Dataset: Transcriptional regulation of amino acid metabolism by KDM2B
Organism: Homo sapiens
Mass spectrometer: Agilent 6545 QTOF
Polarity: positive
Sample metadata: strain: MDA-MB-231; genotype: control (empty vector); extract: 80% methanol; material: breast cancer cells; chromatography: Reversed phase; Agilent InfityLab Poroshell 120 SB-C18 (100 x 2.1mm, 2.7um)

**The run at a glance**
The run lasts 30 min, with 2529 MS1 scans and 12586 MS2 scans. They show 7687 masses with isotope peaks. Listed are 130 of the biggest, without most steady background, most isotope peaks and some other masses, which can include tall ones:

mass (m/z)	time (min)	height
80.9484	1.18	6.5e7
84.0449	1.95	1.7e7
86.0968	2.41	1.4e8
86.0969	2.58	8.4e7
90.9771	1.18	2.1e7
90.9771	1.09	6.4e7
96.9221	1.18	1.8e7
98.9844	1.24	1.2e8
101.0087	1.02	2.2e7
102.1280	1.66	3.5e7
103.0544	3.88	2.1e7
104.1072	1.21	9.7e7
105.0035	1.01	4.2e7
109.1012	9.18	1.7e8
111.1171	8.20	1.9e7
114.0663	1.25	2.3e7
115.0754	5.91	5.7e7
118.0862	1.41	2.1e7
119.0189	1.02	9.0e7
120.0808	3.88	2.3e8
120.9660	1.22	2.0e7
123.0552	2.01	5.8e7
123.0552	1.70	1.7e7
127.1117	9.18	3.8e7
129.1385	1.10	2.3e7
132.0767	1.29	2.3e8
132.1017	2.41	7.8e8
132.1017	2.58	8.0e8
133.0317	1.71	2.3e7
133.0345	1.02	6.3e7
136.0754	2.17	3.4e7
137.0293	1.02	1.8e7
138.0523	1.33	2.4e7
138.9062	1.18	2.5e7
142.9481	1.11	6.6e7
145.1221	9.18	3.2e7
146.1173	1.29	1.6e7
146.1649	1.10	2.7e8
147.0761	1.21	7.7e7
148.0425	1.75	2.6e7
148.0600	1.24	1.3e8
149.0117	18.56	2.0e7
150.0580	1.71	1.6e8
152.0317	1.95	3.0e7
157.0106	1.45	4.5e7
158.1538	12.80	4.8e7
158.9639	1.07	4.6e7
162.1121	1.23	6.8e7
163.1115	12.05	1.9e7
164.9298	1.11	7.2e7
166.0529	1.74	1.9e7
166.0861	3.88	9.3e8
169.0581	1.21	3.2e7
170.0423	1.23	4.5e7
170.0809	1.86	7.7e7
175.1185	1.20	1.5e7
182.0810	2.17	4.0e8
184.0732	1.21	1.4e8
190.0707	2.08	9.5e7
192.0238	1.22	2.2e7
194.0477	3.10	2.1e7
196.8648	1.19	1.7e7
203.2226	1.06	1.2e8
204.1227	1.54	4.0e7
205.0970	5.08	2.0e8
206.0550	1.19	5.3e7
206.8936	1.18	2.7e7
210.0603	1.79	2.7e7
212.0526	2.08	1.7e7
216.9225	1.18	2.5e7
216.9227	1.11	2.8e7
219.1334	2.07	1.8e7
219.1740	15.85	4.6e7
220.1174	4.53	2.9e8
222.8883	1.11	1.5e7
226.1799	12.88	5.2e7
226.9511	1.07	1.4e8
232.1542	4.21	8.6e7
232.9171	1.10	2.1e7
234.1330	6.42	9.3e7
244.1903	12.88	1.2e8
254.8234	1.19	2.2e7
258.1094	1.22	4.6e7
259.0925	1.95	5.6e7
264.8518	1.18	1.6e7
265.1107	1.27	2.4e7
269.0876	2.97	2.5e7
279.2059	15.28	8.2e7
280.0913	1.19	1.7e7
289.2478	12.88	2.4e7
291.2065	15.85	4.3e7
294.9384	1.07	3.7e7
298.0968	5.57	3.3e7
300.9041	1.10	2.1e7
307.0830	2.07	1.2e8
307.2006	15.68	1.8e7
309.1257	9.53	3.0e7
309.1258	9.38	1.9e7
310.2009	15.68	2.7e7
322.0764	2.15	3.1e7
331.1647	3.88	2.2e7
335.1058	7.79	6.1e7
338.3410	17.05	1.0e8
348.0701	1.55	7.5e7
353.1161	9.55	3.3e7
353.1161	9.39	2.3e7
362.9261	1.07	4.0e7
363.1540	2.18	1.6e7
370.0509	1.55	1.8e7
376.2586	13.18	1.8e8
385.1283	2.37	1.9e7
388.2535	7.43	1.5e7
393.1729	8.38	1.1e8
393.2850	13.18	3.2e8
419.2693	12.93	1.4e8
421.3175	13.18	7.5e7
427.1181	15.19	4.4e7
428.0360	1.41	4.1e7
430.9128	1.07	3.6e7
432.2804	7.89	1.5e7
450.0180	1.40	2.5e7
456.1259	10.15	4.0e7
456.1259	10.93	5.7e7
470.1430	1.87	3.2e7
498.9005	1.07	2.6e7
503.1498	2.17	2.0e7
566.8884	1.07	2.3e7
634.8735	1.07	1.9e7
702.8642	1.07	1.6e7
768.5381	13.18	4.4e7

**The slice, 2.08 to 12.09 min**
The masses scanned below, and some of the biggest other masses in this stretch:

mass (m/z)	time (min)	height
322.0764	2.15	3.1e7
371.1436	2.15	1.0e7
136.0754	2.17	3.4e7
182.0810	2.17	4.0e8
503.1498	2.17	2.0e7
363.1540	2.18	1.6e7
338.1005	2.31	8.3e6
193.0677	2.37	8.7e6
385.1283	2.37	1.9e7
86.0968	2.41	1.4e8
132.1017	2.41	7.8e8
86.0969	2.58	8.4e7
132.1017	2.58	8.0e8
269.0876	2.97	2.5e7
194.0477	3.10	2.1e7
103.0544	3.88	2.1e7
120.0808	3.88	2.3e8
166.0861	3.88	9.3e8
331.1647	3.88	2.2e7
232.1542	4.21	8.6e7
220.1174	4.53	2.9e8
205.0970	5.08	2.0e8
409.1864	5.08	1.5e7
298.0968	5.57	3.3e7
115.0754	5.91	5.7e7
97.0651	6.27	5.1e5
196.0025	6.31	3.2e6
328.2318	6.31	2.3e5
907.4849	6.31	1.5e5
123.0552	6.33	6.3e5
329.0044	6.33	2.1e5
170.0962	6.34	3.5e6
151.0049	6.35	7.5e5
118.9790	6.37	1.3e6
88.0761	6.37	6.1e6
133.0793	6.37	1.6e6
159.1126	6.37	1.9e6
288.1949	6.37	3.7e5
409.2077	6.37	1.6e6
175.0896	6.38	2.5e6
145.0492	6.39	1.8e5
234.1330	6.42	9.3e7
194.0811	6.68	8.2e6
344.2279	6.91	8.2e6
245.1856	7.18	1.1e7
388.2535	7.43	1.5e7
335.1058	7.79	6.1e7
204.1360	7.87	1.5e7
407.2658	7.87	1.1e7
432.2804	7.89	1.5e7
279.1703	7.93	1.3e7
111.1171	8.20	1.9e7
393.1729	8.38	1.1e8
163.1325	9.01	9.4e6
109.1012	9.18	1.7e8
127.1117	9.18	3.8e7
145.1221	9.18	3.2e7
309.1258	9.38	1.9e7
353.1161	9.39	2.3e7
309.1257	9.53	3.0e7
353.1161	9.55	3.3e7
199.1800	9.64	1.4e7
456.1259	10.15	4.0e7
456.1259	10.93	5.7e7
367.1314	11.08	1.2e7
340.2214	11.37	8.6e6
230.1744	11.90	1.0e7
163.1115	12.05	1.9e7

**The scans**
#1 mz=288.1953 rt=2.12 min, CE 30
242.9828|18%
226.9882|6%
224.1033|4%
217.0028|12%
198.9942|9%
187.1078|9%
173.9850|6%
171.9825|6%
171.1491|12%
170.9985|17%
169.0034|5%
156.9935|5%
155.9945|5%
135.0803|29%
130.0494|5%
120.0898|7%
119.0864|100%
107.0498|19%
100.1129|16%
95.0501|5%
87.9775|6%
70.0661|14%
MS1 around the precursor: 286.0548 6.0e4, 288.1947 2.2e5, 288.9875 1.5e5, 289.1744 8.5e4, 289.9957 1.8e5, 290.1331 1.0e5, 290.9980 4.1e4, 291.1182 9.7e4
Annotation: Likely formula C18H22O2 ([M+NH4]+, ion C18H26NO2+). Confidence 0.91. Class: Benzene and substituted derivatives. This scan alone may not settle the call.
Annotated peaks:
135.0803 C9H11O+
119.0864 C9H11+
107.0498 C7H7O+
95.0501 C6H7O+

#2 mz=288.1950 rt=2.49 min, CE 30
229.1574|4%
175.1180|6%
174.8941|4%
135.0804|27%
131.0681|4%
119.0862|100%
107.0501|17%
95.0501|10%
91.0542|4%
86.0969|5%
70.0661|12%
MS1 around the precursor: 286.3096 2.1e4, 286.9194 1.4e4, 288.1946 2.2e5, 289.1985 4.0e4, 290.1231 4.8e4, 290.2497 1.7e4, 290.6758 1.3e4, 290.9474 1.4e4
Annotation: Composition C18H26NO2+; not identified further. Confidence 1.00.
Annotated peaks:
135.0804 C9H11O+
119.0862 C9H11+
107.0501 C7H7O+
95.0501 C6H7O+
91.0542 C7H7+

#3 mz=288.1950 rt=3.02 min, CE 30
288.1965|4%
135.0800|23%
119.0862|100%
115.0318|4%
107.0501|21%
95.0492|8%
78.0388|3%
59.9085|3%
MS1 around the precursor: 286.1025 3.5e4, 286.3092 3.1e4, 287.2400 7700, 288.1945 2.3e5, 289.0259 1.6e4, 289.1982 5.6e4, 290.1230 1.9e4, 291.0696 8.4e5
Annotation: Likely formula C18H22O2 ([M+NH4]+, ion C18H26NO2+). Confidence 0.98. Class: Benzene and substituted derivatives.
Annotated peaks:
288.1965 C18H26NO2+ (precursor)
135.0800 C9H11O+
119.0862 C9H11+
107.0501 C7H7O+
95.0492 C6H7O+
Ranked candidates for C18H22O2 [M+NH4]+:
Dicumyl peroxide, CC(C)(OOC(C)(C)c1ccccc1)c1ccccc1: 10%
something else: 90%

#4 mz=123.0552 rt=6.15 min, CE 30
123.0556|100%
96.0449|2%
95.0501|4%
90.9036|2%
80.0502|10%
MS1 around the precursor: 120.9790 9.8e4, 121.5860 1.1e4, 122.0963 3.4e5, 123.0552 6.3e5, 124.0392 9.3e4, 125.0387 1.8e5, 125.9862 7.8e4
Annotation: [M+H]+ of C6H6N2O; probably Nicotinamide, NC(=O)c1cccnc1 or a near isomer. Confidence 0.72. Class: Pyridines and derivatives.
Annotated peaks:
123.0556 C6H7N2O+ (precursor)
96.0449 C5H6NO+
80.0502 C5H6N+
Ranked candidates for C6H6N2O [M+H]+:
Nicotinamide, NC(=O)c1cccnc1: 43%
Isonicotinamide, NC(=O)c1ccncc1: 5%
something else: 52%

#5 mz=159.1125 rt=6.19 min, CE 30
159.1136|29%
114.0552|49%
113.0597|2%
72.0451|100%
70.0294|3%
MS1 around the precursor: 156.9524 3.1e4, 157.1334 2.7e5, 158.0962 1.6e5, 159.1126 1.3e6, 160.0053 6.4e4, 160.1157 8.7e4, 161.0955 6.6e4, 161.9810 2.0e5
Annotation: Tentatively N,N-dimethylmorpholine-4-carboxamide, CN(C)C(=O)N1CCOCC1 or a related isomer (C7H14N2O2, [M+H]+). Confidence 0.51.
Annotated peaks:
159.1136 C7H15N2O2+ (precursor)
114.0552 C5H8NO2+
72.0451 C3H6NO+
Ranked candidates for C7H14N2O2 [M+H]+:
N,N-dimethylmorpholine-4-carboxamide, CN(C)C(=O)N1CCOCC1: 40%
something else: 60%

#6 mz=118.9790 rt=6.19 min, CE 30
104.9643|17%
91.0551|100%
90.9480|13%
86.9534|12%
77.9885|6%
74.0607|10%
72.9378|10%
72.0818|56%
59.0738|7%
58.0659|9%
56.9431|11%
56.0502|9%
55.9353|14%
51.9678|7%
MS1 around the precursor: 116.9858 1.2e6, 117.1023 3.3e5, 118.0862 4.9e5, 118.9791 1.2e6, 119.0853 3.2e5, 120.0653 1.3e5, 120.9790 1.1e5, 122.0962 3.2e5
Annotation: Reads as inorganic or metal-containing ion. This scan alone may not settle the call. Confidence 0.78.

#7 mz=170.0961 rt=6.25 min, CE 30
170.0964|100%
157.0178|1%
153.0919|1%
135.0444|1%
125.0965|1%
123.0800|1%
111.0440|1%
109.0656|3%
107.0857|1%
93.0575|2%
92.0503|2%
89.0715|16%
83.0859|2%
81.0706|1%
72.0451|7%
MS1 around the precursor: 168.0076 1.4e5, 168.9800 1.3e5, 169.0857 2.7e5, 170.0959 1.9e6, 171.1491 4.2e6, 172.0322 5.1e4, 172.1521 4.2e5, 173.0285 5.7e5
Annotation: Composition C12H12N+; not identified further.

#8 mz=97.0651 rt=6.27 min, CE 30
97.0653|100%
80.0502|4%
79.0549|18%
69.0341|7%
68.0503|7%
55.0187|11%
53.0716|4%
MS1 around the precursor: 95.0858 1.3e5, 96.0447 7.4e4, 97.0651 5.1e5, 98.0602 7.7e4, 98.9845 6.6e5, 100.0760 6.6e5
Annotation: Precursor loses H2O to 79.0549, C2H4 to 69.0341, C3H6 to 55.0187. Small ions: 79.0549 C6H7+, 69.0341 C4H5O+.

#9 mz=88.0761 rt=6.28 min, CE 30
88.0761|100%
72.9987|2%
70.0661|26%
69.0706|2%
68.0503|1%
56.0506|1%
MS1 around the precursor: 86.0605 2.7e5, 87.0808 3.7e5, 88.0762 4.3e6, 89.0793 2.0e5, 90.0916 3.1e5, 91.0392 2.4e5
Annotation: Composition C4H10NO+; not identified further. Confidence 0.92.
Annotated peaks:
88.0761 C4H10NO+ (precursor)
70.0661 C4H8N+
56.0506 C3H6N+
Ranked candidates:
Diethanolamine, OCCNCCO as [M+H-H2O]+: 28%
1,2-dimethylaziridin-2-ol, CN1CC1(C)O as [M+H]+: 5%
2-(1-Aziridinyl)ethanol, OCCN1CC1 as [M+H]+: 4%
something else: 63%

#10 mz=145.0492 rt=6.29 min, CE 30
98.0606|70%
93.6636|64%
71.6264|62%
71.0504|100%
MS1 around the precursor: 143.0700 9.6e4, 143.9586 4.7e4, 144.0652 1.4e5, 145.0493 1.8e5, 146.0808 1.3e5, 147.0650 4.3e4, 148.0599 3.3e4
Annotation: Tentative composition C6H9O4+. This scan alone may not settle the call.

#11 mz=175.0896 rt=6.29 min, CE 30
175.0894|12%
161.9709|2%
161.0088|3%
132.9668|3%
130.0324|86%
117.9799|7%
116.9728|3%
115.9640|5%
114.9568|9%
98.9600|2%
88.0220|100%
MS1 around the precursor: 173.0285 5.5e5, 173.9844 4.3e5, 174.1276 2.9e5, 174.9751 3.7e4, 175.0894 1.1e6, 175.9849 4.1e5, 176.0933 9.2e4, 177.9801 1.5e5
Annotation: Likely formula C7H14N2OS ([M+H]+, ion C7H15N2OS+). Confidence 0.89.
Annotated peaks:
175.0894 C7H15N2OS+ (precursor)
130.0324 C5H8NOS+
88.0220 C3H6NS+
Ranked candidates for C7H14N2OS [M+H]+:
N,N-dimethylmorpholine-4-carbothioamide, CN(C)C(=S)N1CCOCC1: 37%
something else: 63%

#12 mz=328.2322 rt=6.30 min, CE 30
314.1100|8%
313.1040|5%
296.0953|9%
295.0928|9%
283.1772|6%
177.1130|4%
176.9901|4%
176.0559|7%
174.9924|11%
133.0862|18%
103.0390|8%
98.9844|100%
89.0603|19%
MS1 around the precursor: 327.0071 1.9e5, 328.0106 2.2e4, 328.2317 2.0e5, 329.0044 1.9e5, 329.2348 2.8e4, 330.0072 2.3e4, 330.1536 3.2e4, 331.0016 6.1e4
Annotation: Tentative composition C14H34NO7+. Much of the strong signal is not assigned to this ion. The spectrum may be mixed.

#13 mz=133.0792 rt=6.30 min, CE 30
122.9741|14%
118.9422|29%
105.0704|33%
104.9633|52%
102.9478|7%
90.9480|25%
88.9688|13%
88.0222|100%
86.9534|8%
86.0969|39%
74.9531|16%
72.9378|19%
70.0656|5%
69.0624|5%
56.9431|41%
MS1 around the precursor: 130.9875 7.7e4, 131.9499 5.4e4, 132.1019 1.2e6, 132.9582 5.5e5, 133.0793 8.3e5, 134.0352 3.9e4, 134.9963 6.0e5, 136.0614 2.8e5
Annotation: Tentative composition C5H13N2S+. Much of the strong signal is not assigned to this ion.

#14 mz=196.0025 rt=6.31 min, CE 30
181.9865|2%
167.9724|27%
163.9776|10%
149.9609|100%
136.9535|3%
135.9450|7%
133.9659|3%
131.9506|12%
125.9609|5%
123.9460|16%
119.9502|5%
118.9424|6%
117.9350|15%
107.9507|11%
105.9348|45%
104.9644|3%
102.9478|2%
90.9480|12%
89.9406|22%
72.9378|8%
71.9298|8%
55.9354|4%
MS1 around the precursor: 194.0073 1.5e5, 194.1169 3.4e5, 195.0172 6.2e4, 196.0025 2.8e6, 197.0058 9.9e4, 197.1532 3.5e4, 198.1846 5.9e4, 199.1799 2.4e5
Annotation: Reads as inorganic or metal-containing ion. Confidence 0.80.

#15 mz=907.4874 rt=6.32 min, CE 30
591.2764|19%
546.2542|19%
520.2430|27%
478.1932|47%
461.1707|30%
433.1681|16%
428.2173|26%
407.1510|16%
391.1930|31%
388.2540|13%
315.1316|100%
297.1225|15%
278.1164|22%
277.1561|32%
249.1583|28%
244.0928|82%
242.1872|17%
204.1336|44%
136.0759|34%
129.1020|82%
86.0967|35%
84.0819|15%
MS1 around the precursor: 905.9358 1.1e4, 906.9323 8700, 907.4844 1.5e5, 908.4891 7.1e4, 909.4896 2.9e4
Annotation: Small ions: 136.0759 C8H10NO+, 86.0967 C5H12N+. Possible markers: 136.0759 (tyrosine immonium), 86.0967 (leucine or isoleucine immonium).

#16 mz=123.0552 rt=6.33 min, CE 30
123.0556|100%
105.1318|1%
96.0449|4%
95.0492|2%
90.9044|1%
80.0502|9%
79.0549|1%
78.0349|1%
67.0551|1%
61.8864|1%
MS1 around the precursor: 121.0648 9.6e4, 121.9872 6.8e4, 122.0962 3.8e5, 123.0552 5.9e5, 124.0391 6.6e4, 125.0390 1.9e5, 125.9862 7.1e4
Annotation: [M+H]+ of C6H6N2O; probably Nicotinamide, NC(=O)c1cccnc1 or a near isomer. Confidence 0.70.
Annotated peaks:
123.0556 C6H7N2O+ (precursor)
96.0449 C5H6NO+
80.0502 C5H6N+
78.0349 C5H4N+
67.0551 C5H7+
Ranked candidates for C6H6N2O [M+H]+:
Nicotinamide, NC(=O)c1cccnc1: 43%
Isonicotinamide, NC(=O)c1ccncc1: 5%
something else: 52%

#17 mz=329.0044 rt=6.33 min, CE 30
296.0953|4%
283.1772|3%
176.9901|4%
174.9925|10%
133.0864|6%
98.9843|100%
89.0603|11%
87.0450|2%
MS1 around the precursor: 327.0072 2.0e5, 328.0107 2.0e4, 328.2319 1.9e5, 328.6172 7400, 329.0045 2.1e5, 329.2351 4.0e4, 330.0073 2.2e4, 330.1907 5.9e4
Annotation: Small ions: 89.0603 C4H9O2+. The spectrum may be mixed.

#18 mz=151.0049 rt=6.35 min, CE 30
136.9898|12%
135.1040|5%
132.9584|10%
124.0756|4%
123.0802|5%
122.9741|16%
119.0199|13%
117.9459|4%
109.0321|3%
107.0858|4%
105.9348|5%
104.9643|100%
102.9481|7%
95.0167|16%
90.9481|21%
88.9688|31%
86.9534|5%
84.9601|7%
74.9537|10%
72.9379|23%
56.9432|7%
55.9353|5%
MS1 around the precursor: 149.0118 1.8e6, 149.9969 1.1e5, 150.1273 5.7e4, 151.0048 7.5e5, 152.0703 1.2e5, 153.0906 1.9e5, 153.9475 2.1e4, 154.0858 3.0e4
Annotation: Reads as inorganic or metal-containing ion. Confidence 0.80.

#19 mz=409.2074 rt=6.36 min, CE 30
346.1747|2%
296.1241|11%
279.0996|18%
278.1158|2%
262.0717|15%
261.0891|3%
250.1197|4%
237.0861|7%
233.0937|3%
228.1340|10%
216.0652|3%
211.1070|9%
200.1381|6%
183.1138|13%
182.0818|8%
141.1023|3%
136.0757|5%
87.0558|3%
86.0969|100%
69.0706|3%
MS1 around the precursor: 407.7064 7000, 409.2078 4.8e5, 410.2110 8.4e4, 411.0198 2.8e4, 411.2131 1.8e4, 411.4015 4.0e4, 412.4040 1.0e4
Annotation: Tentatively Ile-Asn-Tyr, CCC(C)C(N)C(=O)NC(CC(N)=O)C(=O)NC(Cc1ccc(O)cc1)C(=O)O or a related isomer (C19H28N4O6, [M+H]+). Confidence 0.53. Class: Polypeptides.
Annotated peaks:
296.1241 C13H18N3O5+
262.0717 C13H12NO5+
228.1340 C10H18N3O3+
183.1138 C9H15N2O2+
182.0818 C9H12NO3+
136.0757 C8H10NO+
86.0969 C5H12N+
Ranked candidates for C19H28N4O6 [M+H]+:
Ile-Asn-Tyr, CCC(C)C(N)C(=O)NC(CC(N)=O)C(=O)NC(Cc1ccc(O)cc1)C(=O)O: 17%
Leu-Asn-Tyr, CC(C)CC(N)C(=O)NC(CC(N)=O)C(=O)NC(Cc1ccc(O)cc1)C(=O)O: 14%
something else: 69%

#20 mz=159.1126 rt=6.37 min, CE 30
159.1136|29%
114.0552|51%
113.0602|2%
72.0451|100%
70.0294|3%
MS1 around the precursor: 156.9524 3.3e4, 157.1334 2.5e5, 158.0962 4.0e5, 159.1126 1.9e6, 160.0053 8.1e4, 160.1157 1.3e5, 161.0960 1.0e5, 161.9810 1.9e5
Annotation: Tentatively N,N-dimethylmorpholine-4-carboxamide, CN(C)C(=O)N1CCOCC1 (C7H14N2O2, [M+H]+). Confidence 0.63. Class: Oxazinanes.
Annotated peaks:
159.1136 C7H15N2O2+ (precursor)
114.0552 C5H8NO2+
72.0451 C3H6NO+
Ranked candidates for C7H14N2O2 [M+H]+:
N,N-dimethylmorpholine-4-carboxamide, CN(C)C(=O)N1CCOCC1: 63%
something else: 37%

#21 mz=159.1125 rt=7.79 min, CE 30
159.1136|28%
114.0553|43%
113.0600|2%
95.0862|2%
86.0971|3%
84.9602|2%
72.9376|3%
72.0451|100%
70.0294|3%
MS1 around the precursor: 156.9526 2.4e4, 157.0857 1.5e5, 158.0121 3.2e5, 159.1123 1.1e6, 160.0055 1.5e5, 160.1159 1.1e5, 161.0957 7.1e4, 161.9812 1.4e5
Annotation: Tentatively N,N-dimethylmorpholine-4-carboxamide, CN(C)C(=O)N1CCOCC1 or a related isomer (C7H14N2O2, [M+H]+). Confidence 0.51.
Annotated peaks:
159.1136 C7H15N2O2+ (precursor)
114.0553 C5H8NO2+
72.0451 C3H6NO+
Ranked candidates for C7H14N2O2 [M+H]+:
N,N-dimethylmorpholine-4-carboxamide, CN(C)C(=O)N1CCOCC1: 39%
something else: 61%

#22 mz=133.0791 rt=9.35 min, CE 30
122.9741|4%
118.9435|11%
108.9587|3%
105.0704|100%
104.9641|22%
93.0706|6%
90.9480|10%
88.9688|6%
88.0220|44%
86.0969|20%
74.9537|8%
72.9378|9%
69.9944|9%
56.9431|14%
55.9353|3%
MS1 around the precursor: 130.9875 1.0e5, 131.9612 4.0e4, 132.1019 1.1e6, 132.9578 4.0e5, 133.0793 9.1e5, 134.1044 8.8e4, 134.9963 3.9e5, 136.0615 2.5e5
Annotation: Tentative composition C5H13N2S+. Much of the strong signal is not assigned to this ion.

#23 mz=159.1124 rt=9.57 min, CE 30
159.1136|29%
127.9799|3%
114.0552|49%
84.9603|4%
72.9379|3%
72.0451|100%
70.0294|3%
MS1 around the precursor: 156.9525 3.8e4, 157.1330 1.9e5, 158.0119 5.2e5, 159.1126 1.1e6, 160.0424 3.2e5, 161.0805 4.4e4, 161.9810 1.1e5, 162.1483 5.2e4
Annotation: Tentatively N,N-dimethylmorpholine-4-carboxamide, CN(C)C(=O)N1CCOCC1 (C7H14N2O2, [M+H]+). Confidence 0.55.
Annotated peaks:
159.1136 C7H15N2O2+ (precursor)
114.0552 C5H8NO2+
72.0451 C3H6NO+
Ranked candidates for C7H14N2O2 [M+H]+:
N,N-dimethylmorpholine-4-carboxamide, CN(C)C(=O)N1CCOCC1: 55%
something else: 45%

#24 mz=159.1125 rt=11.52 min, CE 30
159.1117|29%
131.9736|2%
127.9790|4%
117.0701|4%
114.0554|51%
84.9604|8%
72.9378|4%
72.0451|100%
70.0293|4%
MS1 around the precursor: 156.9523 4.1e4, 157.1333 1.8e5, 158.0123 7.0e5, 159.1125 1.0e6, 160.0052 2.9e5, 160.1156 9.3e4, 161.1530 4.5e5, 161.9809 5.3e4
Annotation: Tentatively N,N-dimethylmorpholine-4-carboxamide, CN(C)C(=O)N1CCOCC1 (C7H14N2O2, [M+H]+). Confidence 0.55.
Annotated peaks:
159.1117 C7H15N2O2+ (precursor)
114.0554 C5H8NO2+
72.0451 C3H6NO+
Ranked candidates for C7H14N2O2 [M+H]+:
N,N-dimethylmorpholine-4-carboxamide, CN(C)C(=O)N1CCOCC1: 55%
something else: 45%

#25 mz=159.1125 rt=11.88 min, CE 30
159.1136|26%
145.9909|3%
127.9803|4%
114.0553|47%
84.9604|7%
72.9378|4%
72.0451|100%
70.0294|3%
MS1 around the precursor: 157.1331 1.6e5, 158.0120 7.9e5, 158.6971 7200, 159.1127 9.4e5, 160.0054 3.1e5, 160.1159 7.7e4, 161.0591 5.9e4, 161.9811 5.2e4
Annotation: Tentatively N,N-dimethylmorpholine-4-carboxamide, CN(C)C(=O)N1CCOCC1 (C7H14N2O2, [M+H]+). Confidence 0.55.
Annotated peaks:
159.1136 C7H15N2O2+ (precursor)
114.0553 C5H8NO2+
72.0451 C3H6NO+
Ranked candidates for C7H14N2O2 [M+H]+:
N,N-dimethylmorpholine-4-carboxamide, CN(C)C(=O)N1CCOCC1: 55%
something else: 45%

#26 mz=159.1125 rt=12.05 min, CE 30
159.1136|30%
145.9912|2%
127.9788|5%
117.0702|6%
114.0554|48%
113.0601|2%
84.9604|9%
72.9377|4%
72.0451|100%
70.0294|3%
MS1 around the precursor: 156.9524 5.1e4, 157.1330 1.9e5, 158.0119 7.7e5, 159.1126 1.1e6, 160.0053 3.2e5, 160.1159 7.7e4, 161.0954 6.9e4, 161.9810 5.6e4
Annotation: Tentatively N,N-dimethylmorpholine-4-carboxamide, CN(C)C(=O)N1CCOCC1 (C7H14N2O2, [M+H]+). Confidence 0.55.
Annotated peaks:
159.1136 C7H15N2O2+ (precursor)
114.0554 C5H8NO2+
72.0451 C3H6NO+
Ranked candidates for C7H14N2O2 [M+H]+:
N,N-dimethylmorpholine-4-carboxamide, CN(C)C(=O)N1CCOCC1: 55%
something else: 45%

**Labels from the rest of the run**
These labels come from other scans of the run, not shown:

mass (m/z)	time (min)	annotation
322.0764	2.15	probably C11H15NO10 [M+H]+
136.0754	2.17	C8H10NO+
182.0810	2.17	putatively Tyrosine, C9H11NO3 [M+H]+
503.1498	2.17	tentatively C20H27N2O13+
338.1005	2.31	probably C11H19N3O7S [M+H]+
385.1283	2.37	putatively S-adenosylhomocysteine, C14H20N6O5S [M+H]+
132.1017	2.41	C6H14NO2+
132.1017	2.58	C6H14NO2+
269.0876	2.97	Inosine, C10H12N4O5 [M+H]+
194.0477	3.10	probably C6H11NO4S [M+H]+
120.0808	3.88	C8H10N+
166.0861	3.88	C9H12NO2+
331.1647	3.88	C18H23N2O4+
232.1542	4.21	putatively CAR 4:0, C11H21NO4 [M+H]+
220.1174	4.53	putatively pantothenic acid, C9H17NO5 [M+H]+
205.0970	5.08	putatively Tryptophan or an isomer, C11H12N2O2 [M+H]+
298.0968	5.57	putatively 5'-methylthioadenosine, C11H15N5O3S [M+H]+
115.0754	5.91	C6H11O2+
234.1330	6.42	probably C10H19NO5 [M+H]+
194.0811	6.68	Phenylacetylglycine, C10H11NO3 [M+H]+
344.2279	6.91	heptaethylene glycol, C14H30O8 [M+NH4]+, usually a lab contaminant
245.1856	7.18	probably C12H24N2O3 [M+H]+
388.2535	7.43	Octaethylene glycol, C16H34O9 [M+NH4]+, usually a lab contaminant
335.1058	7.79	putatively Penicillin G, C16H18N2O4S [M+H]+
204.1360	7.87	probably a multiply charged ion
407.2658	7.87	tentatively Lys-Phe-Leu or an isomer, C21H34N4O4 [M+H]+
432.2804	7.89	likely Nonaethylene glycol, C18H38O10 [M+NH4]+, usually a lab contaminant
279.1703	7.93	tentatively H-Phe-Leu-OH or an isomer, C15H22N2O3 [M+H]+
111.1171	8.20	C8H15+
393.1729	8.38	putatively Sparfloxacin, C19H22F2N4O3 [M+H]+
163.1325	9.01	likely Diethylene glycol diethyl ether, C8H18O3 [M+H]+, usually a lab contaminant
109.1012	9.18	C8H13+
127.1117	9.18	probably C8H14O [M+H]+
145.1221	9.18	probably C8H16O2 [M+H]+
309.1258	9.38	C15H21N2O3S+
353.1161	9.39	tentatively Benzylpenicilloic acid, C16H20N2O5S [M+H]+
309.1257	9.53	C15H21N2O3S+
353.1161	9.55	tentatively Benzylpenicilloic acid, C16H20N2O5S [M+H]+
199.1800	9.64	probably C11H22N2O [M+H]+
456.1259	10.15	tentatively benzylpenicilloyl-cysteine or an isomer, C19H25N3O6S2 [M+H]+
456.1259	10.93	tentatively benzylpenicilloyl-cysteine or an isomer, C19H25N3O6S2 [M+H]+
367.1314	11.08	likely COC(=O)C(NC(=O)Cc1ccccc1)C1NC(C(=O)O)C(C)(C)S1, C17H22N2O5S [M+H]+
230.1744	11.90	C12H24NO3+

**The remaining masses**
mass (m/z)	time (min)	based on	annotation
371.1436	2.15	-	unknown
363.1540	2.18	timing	probably [2M+H]+ of the molecule that gives 182.0810 (putatively Tyrosine)
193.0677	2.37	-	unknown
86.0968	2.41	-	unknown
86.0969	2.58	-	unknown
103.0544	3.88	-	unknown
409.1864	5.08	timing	probably [2M+H]+ of the molecule that gives 205.0970 (putatively Tryptophan or an isomer)
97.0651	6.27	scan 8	unknown
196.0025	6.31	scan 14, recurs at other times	probably an inorganic or metal-containing ion (perhaps background, or a peak's tail)
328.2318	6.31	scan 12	tentatively C14H34NO7+ (the spectrum may be mixed)
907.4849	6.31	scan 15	unknown
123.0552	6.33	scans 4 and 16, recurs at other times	likely Nicotinamide or an isomer, C6H6N2O [M+H]+ (perhaps background, or a peak's tail)
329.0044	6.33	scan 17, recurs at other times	unknown (perhaps background, or a peak's tail)
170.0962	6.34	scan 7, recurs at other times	probably C12H12N+ (perhaps background, or a peak's tail)
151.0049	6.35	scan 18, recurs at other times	probably an inorganic or metal-containing ion (perhaps background, or a peak's tail)
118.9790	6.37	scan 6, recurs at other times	probably an inorganic or metal-containing ion (perhaps background, or a peak's tail)
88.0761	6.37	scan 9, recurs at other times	C4H10NO+ (perhaps background, or a peak's tail)
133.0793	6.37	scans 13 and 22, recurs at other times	tentatively C5H13N2S+ (the spectrum may be mixed) (perhaps background, or a peak's tail)
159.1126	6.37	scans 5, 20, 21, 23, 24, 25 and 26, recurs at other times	tentatively N,N-dimethylmorpholine-4-carboxamide or an isomer, C7H14N2O2 [M+H]+ (perhaps background, or a peak's tail)
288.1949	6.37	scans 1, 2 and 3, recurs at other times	probably C18H22O2 [M+NH4]+ (perhaps background, or a peak's tail)
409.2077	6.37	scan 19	tentatively Ile-Asn-Tyr or an isomer, C19H28N4O6 [M+H]+
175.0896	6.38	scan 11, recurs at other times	probably C7H14N2OS [M+H]+ (perhaps background, or a peak's tail)
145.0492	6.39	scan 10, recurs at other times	tentatively C6H9O4+ (perhaps background, or a peak's tail)
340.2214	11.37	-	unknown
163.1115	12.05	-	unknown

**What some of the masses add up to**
- At 2.17 min, 2 masses probably come from one molecule, putatively Tyrosine (C9H11NO3): 182.0810 [M+H]+ and 363.1540 [2M+H]+.
- At 5.08 min, 2 masses probably come from one molecule, putatively Tryptophan or an isomer (C11H12N2O2): 205.0970 [M+H]+ and 409.1864 [2M+H]+.